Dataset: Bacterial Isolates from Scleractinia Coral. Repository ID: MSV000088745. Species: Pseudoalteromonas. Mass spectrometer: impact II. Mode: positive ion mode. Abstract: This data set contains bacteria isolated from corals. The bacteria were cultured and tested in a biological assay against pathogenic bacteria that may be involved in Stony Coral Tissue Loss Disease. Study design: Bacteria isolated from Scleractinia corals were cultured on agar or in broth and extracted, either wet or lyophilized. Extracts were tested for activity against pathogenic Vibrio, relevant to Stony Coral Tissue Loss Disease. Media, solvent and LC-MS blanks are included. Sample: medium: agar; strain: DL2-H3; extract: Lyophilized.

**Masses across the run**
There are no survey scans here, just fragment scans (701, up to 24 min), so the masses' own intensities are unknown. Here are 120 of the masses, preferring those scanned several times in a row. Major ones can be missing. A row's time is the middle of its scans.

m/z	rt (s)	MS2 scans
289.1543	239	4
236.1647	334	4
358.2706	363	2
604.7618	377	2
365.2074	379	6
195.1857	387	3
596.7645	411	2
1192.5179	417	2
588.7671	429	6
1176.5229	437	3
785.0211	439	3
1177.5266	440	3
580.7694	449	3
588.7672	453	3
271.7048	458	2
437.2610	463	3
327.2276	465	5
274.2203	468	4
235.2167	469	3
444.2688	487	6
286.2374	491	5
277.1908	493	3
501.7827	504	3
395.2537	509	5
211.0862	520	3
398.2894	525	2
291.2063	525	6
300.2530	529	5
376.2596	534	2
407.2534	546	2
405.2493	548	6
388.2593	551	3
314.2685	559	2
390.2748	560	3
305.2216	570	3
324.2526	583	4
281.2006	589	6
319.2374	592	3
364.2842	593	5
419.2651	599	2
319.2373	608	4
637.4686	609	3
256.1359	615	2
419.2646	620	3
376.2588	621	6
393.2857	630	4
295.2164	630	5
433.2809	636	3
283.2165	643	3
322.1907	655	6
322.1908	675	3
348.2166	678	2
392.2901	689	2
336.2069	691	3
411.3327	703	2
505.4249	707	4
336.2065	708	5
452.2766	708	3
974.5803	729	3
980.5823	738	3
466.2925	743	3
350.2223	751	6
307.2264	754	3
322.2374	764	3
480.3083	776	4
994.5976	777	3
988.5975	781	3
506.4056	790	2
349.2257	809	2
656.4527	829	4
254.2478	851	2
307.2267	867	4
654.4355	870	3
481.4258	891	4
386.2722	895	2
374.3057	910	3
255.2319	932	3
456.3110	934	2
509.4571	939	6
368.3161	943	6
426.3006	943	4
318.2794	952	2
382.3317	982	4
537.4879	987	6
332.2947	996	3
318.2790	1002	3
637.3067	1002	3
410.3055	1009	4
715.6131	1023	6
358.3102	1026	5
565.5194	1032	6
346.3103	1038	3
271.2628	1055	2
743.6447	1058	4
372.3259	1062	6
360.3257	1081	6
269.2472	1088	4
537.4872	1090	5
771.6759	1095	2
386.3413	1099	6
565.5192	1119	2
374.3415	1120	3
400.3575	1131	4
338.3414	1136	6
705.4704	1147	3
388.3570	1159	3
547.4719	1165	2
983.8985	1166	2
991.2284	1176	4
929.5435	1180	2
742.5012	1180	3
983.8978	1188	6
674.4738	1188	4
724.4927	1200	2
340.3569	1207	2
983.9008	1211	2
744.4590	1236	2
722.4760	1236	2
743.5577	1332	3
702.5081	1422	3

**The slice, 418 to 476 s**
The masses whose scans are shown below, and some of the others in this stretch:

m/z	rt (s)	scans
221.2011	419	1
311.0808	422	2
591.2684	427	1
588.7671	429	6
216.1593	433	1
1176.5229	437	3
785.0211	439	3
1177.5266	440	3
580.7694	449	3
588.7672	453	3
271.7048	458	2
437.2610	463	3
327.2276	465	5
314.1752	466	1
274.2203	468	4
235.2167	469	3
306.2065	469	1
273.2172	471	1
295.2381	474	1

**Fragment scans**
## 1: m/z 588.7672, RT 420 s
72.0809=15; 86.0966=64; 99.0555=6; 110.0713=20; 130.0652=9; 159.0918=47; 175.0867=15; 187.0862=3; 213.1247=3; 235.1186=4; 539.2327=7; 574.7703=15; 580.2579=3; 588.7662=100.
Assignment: Small ions: 159.0918 C10H11N2+, 130.0652 C9H8N+, 110.0713 C5H8N3+, 86.0966 C5H12N+, 72.0809 C4H10N+. Often a marker: 159.0918 (tryptophan immonium), 110.0713 (histidine immonium), 86.0966 (leucine or isoleucine immonium); isomers are possible. Formula: undetermined. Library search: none.

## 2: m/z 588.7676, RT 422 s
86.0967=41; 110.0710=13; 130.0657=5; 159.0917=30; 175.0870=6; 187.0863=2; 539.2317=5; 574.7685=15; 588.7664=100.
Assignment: Small ions: 159.0917 C10H11N2+, 130.0657 C9H8N+, 110.0710 C5H8N3+, 86.0967 C5H12N+. Often a marker: 159.0917 (tryptophan immonium), 110.0710 (histidine immonium), 86.0967 (leucine or isoleucine immonium); isomers are possible. Formula: undetermined. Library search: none.

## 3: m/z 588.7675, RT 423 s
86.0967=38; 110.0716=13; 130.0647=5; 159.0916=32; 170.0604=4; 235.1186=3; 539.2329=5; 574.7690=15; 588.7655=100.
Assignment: Small ions: 159.0916 C10H11N2+, 130.0647 C9H8N+, 86.0967 C5H12N+. Often a marker: 159.0916 (tryptophan immonium), 86.0967 (leucine or isoleucine immonium); isomers are possible. Formula: undetermined. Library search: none.

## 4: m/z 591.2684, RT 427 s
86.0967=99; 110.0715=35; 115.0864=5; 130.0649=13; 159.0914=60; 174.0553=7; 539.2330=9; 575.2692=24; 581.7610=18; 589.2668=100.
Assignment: Small ions: 159.0914 C10H11N2+, 130.0649 C9H8N+, 110.0715 C5H8N3+, 86.0967 C5H12N+. Often a marker: 159.0914 (tryptophan immonium), 110.0715 (histidine immonium), 86.0967 (leucine or isoleucine immonium); isomers are possible. Formula: undetermined. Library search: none.

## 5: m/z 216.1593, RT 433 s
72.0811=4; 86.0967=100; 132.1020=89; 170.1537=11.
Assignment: Ion C11H22NO3+, likely [M+H]+ of C11H21NO3; structure open. Likely class: Carboxylic acids and derivatives.
Candidates for C11H21NO3 [M+H]+, with the chance of each:
- 4-methyl-2-(3-methylbutanoylamino)pentanoic acid, CC(C)CC(=O)NC(CC(C)C)C(=O)O (in silico) 0.05
- 4-methyl-2-(2-methylbutanoylamino)pentanoic acid, CCC(C)C(=O)NC(CC(C)C)C(=O)O 0.05
- other 0.90

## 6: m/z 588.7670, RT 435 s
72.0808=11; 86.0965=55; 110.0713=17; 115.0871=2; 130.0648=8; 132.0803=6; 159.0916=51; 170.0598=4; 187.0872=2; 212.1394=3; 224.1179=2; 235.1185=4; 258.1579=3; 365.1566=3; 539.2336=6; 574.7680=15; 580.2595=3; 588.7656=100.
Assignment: Small ions: 159.0916 C10H11N2+, 130.0648 C9H8N+, 110.0713 C5H8N3+, 86.0965 C5H12N+, 72.0808 C4H10N+. Often a marker: 159.0916 (tryptophan immonium), 130.0648 (indole methylene), 110.0713 (histidine immonium); isomers are possible. Formula: undetermined. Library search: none.

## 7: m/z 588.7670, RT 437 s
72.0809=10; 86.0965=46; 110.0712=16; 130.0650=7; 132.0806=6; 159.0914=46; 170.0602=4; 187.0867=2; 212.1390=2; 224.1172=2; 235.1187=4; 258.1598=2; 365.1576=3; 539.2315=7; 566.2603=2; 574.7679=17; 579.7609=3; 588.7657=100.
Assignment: Small ions: 159.0914 C10H11N2+, 130.0650 C9H8N+, 110.0712 C5H8N3+, 86.0965 C5H12N+, 72.0809 C4H10N+. Often a marker: 159.0914 (tryptophan immonium), 110.0712 (histidine immonium), 86.0965 (leucine or isoleucine immonium); isomers are possible. Formula: undetermined. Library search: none.

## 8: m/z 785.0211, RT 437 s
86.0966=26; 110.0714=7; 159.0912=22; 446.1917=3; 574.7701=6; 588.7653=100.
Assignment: Small ions: 159.0912 C10H11N2+, 110.0714 C5H8N3+, 86.0966 C5H12N+. Often a marker: 159.0912 (tryptophan immonium), 86.0966 (leucine or isoleucine immonium); isomers are possible. Formula: undetermined. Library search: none.

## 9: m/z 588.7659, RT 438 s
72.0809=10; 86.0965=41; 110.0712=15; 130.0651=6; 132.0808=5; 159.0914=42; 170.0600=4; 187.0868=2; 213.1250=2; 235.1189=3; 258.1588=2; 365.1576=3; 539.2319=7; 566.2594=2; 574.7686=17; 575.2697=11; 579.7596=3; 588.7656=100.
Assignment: Small ions: 159.0914 C10H11N2+, 130.0651 C9H8N+, 110.0712 C5H8N3+, 86.0965 C5H12N+, 72.0809 C4H10N+. Often a marker: 159.0914 (tryptophan immonium), 110.0712 (histidine immonium), 86.0965 (leucine or isoleucine immonium); isomers are possible. Formula: undetermined. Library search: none.

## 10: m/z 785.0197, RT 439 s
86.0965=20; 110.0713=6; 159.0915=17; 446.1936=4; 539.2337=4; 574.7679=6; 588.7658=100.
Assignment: Small ions: 159.0915 C10H11N2+, 110.0713 C5H8N3+, 86.0965 C5H12N+. Often a marker: 159.0915 (tryptophan immonium), 86.0965 (leucine or isoleucine immonium); isomers are possible. Formula: undetermined. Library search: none.

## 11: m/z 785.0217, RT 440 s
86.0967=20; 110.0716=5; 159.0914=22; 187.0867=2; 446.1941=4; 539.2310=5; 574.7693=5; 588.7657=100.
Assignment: Small ions: 159.0914 C10H11N2+, 86.0967 C5H12N+. Often a marker: 159.0914 (tryptophan immonium), 86.0967 (leucine or isoleucine immonium); isomers are possible. Formula: undetermined. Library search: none.

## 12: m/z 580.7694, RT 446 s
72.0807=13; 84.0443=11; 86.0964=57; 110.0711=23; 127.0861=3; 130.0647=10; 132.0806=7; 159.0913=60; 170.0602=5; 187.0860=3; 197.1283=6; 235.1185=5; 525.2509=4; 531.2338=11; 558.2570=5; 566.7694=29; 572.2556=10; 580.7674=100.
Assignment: Small ions: 159.0913 C10H11N2+, 110.0711 C5H8N3+, 86.0964 C5H12N+, 84.0443 C4H6NO+, 72.0807 C4H10N+. Often a marker: 159.0913 (tryptophan immonium), 110.0711 (histidine immonium), 86.0964 (leucine or isoleucine immonium); isomers are possible. Formula: undetermined. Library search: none.

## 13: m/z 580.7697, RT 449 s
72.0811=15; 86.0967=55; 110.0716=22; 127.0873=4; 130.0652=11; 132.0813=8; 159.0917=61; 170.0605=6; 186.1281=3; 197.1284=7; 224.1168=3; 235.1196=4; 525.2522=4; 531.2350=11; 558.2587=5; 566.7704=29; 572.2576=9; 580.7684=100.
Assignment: Small ions: 159.0917 C10H11N2+, 132.0813 C9H10N+, 130.0652 C9H8N+, 86.0967 C5H12N+, 72.0811 C4H10N+. Often a marker: 159.0917 (tryptophan immonium), 130.0652 (indole methylene), 86.0967 (leucine or isoleucine immonium); isomers are possible. Formula: undetermined. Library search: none.

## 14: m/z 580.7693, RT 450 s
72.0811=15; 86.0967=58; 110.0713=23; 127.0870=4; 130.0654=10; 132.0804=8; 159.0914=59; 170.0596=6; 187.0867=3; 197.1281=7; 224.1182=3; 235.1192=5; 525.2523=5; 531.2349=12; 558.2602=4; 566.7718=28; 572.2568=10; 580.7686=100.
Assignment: Small ions: 159.0914 C10H11N2+, 130.0654 C9H8N+, 110.0713 C5H8N3+, 86.0967 C5H12N+, 72.0811 C4H10N+. Often a marker: 159.0914 (tryptophan immonium), 130.0654 (indole methylene), 110.0713 (histidine immonium); isomers are possible. Formula: undetermined. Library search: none.

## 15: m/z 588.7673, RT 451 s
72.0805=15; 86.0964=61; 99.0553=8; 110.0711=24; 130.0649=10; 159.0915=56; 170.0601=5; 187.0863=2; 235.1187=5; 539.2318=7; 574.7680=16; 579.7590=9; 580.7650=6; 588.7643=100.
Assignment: Small ions: 159.0915 C10H11N2+, 130.0649 C9H8N+, 110.0711 C5H8N3+, 86.0964 C5H12N+, 72.0805 C4H10N+. Often a marker: 159.0915 (tryptophan immonium), 130.0649 (indole methylene), 110.0711 (histidine immonium); isomers are possible. Formula: undetermined. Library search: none.

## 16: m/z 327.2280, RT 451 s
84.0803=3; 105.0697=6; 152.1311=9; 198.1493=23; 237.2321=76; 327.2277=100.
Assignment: Formula candidates: C17H31N2O4+, score 0.72. If right, neutral C17H30N2O4, [M+H]+. Under C17H31N2O4+: fragment formulas: 237.2321 C15H29N2+, 198.1493 C11H20NO2+, 105.0697 C8H9+, 84.0803 C5H10N+. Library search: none.

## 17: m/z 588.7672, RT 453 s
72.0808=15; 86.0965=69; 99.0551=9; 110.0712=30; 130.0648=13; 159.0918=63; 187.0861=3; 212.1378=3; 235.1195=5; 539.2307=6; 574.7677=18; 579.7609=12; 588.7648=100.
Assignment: Small ions: 159.0918 C10H11N2+, 130.0648 C9H8N+, 110.0712 C5H8N3+, 86.0965 C5H12N+, 72.0808 C4H10N+. Often a marker: 159.0918 (tryptophan immonium), 130.0648 (indole methylene), 110.0712 (histidine immonium); isomers are possible. Formula: undetermined. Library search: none.

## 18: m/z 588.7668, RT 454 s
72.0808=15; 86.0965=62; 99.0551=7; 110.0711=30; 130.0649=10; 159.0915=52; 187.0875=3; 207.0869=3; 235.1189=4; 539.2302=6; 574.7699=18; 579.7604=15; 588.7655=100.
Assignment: Small ions: 159.0915 C10H11N2+, 130.0649 C9H8N+, 110.0711 C5H8N3+, 86.0965 C5H12N+, 72.0808 C4H10N+. Often a marker: 159.0915 (tryptophan immonium), 130.0649 (indole methylene), 110.0711 (histidine immonium); isomers are possible. Formula: undetermined. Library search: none.

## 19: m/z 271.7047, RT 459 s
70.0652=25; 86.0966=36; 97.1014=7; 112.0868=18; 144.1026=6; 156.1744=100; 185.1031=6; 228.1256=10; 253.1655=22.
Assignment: Small ions: 70.0652 C4H8N+. Often a marker: 70.0652 (proline immonium); isomers are possible. Formula: undetermined. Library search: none.

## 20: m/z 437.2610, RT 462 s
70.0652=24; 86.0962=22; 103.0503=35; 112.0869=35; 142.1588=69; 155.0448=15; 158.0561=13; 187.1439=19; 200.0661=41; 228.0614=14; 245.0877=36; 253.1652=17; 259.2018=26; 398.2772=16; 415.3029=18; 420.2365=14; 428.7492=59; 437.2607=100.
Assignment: Small ions: 142.1588 C9H20N+, 112.0869 C5H10N3+, 103.0503 C3H7N2O2+, 86.0962 C5H12N+, 70.0652 C4H8N+. Often a marker: 86.0962 (leucine or isoleucine immonium), 70.0652 (proline immonium); isomers are possible. Formula: undetermined. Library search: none.

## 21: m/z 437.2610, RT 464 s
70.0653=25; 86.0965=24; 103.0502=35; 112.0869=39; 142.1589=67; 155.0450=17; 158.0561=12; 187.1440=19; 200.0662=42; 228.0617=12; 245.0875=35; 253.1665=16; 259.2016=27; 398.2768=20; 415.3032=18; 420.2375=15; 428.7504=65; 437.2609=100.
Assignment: Small ions: 142.1589 C9H20N+, 112.0869 C5H10N3+, 103.0502 C3H7N2O2+, 86.0965 C5H12N+, 70.0653 C4H8N+. Often a marker: 86.0965 (leucine or isoleucine immonium), 70.0653 (proline immonium); isomers are possible. Formula: undetermined. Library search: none.

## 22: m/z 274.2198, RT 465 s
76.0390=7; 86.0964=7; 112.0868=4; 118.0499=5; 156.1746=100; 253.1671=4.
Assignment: Small ions: 156.1746 C10H22N+, 86.0964 C5H12N+. Formula candidates: C15H32NOS+, score 0.29. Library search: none.

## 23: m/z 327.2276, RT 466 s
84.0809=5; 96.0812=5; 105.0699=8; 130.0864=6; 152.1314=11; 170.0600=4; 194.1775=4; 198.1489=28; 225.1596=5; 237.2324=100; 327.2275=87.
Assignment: Composition C17H31N2O4+; not identified further. Likely class: Carboxylic acids and derivatives. This scan alone may not settle the call.

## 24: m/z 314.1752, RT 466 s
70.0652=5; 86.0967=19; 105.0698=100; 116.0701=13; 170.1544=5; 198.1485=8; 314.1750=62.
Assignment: Composition C19H24NO3+; not identified further.

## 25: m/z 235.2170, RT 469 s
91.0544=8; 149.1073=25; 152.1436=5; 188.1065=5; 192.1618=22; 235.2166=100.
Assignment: Assigned product ions: 152.1436 C10H18N+, 149.1073 C9H13N2+, 91.0544 C7H7+. Ion C15H27N2+, likely [M+H]+ of C15H26N2; structure open.

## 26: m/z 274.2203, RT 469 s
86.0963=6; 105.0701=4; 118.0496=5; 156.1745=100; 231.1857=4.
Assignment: Ion C14H29N2O3+, likely [M+H]+ of C14H28N2O3; structure open. Likely class: Carboxylic acids and derivatives. The selected precursor is its M+1 isotope peak.

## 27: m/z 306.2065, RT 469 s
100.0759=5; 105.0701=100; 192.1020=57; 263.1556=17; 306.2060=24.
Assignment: Assigned product ions: 192.1020 C11H14NO2+, 105.0701 C8H9+. Ion C18H28NO3+, likely [M+H]+ of C18H27NO3; structure open.

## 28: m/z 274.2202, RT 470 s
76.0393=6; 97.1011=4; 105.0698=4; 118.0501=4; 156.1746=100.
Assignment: Ion C14H29N2O3+, likely [M+H]+ of C14H28N2O3; structure open. The selected precursor is its M+1 isotope peak.

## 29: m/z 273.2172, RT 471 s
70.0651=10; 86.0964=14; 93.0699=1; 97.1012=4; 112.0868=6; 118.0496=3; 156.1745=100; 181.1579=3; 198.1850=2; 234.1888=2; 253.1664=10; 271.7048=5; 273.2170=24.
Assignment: Fragments: 156.1745 C10H22N+, 86.0964 C5H12N+. Ion C14H29N2O3+, likely [M+H]+ of C14H28N2O3; structure open.
Candidates for C14H28N2O3 [M+H]+, with the chance of each:
- CCCCCCCCCC(N)CC(=O)NCC(=O)O (in silico) 0.21
- other 0.79

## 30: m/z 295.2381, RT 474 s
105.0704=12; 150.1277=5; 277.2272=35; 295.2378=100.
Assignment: Precursor loses H2O to 277.2272. Peaks explained: 277.2272 C17H29N2O+, 150.1277 C10H16N+, 105.0704 C8H9+. Ion C17H31N2O2+, likely [M+H]+ of C17H30N2O2; structure open.

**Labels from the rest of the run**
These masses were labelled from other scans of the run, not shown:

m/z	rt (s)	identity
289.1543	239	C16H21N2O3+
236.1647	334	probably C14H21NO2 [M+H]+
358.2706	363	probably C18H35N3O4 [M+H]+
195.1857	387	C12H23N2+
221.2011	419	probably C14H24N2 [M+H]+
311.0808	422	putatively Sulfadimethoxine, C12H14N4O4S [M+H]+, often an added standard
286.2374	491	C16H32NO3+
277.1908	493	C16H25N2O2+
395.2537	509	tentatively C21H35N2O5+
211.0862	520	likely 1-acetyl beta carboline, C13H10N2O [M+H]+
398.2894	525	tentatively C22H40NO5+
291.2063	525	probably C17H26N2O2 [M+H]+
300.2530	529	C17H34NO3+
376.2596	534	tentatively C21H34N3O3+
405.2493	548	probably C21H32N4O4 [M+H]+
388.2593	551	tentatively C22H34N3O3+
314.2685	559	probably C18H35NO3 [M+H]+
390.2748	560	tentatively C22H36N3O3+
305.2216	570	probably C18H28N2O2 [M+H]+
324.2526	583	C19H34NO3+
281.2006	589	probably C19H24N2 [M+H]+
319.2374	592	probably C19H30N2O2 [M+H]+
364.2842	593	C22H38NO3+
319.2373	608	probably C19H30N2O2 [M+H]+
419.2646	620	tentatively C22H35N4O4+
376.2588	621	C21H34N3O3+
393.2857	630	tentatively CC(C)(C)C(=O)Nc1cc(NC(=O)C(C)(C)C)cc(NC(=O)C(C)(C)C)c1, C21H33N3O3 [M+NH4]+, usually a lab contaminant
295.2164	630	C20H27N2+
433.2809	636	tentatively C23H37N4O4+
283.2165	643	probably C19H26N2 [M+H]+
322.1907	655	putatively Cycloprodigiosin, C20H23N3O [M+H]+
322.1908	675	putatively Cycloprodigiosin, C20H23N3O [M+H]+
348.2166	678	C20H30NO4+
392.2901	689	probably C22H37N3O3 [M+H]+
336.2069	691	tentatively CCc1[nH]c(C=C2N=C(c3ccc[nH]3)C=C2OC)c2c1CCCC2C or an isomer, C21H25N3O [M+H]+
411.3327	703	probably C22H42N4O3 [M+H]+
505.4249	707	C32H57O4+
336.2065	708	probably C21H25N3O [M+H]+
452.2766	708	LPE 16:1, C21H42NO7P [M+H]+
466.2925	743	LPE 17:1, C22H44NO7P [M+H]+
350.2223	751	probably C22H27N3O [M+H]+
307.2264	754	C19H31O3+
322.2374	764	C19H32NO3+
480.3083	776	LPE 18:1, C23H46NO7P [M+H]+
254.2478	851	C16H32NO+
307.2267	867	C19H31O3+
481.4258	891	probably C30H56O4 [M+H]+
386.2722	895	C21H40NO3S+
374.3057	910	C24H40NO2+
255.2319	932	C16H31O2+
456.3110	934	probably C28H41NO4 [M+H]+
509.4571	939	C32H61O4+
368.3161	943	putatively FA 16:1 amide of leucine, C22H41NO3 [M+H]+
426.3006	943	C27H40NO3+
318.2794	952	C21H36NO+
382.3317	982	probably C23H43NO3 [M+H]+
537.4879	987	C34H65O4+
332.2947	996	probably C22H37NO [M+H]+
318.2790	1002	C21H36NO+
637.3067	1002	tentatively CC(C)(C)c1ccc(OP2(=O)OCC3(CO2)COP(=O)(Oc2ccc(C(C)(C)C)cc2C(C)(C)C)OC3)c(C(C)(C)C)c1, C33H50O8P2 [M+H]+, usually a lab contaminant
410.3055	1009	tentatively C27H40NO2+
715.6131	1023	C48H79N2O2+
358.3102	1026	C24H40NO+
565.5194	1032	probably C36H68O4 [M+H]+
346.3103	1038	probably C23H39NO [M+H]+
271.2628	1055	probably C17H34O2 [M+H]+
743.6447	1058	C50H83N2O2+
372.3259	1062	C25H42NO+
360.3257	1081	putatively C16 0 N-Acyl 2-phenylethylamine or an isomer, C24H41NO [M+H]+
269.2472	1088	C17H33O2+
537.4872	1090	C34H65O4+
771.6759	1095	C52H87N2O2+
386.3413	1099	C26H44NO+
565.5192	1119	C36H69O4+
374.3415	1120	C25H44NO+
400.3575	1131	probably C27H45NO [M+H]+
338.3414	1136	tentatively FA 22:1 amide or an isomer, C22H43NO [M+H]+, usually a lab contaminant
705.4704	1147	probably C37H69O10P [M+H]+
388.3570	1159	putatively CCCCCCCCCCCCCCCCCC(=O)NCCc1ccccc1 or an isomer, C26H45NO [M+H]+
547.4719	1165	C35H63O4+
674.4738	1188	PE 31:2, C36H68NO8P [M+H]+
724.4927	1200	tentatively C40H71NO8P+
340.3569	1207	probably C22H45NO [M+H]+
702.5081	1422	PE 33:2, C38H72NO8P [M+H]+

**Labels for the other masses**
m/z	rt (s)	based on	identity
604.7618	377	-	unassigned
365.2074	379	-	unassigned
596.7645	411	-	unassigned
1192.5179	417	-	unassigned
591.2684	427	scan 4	unassigned
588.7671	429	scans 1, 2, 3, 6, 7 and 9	unassigned
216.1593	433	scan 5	probably C11H21NO3 [M+H]+
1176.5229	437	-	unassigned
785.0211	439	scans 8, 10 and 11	unassigned
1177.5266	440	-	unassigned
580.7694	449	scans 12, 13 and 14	unassigned
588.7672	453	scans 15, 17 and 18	unassigned
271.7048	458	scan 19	unassigned
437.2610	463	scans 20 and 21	unassigned
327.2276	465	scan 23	probably C17H31N2O4+
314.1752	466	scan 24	C19H24NO3+
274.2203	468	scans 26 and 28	perhaps an isotope peak of C14H29N2O3+
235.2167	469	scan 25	probably C15H26N2 [M+H]+
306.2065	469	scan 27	probably C18H27NO3 [M+H]+
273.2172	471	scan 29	probably C14H28N2O3 [M+H]+
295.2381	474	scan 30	probably C17H30N2O2 [M+H]+
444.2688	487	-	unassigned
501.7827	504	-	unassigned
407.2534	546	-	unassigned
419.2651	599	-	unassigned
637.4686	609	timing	probably [2M+H]+ of the molecule that gives 319.2373 (C19H30N2O2)
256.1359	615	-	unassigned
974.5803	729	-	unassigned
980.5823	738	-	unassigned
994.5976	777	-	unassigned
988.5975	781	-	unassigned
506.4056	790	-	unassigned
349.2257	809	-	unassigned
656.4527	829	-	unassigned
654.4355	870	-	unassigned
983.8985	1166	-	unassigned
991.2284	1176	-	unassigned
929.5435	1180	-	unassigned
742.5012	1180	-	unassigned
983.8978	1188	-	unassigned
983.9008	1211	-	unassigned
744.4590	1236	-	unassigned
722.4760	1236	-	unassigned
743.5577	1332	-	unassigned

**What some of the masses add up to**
- At 608 s, 2 masses probably come from one molecule, C19H30N2O2: 319.2373 [M+H]+ and 637.4686 [2M+H]+.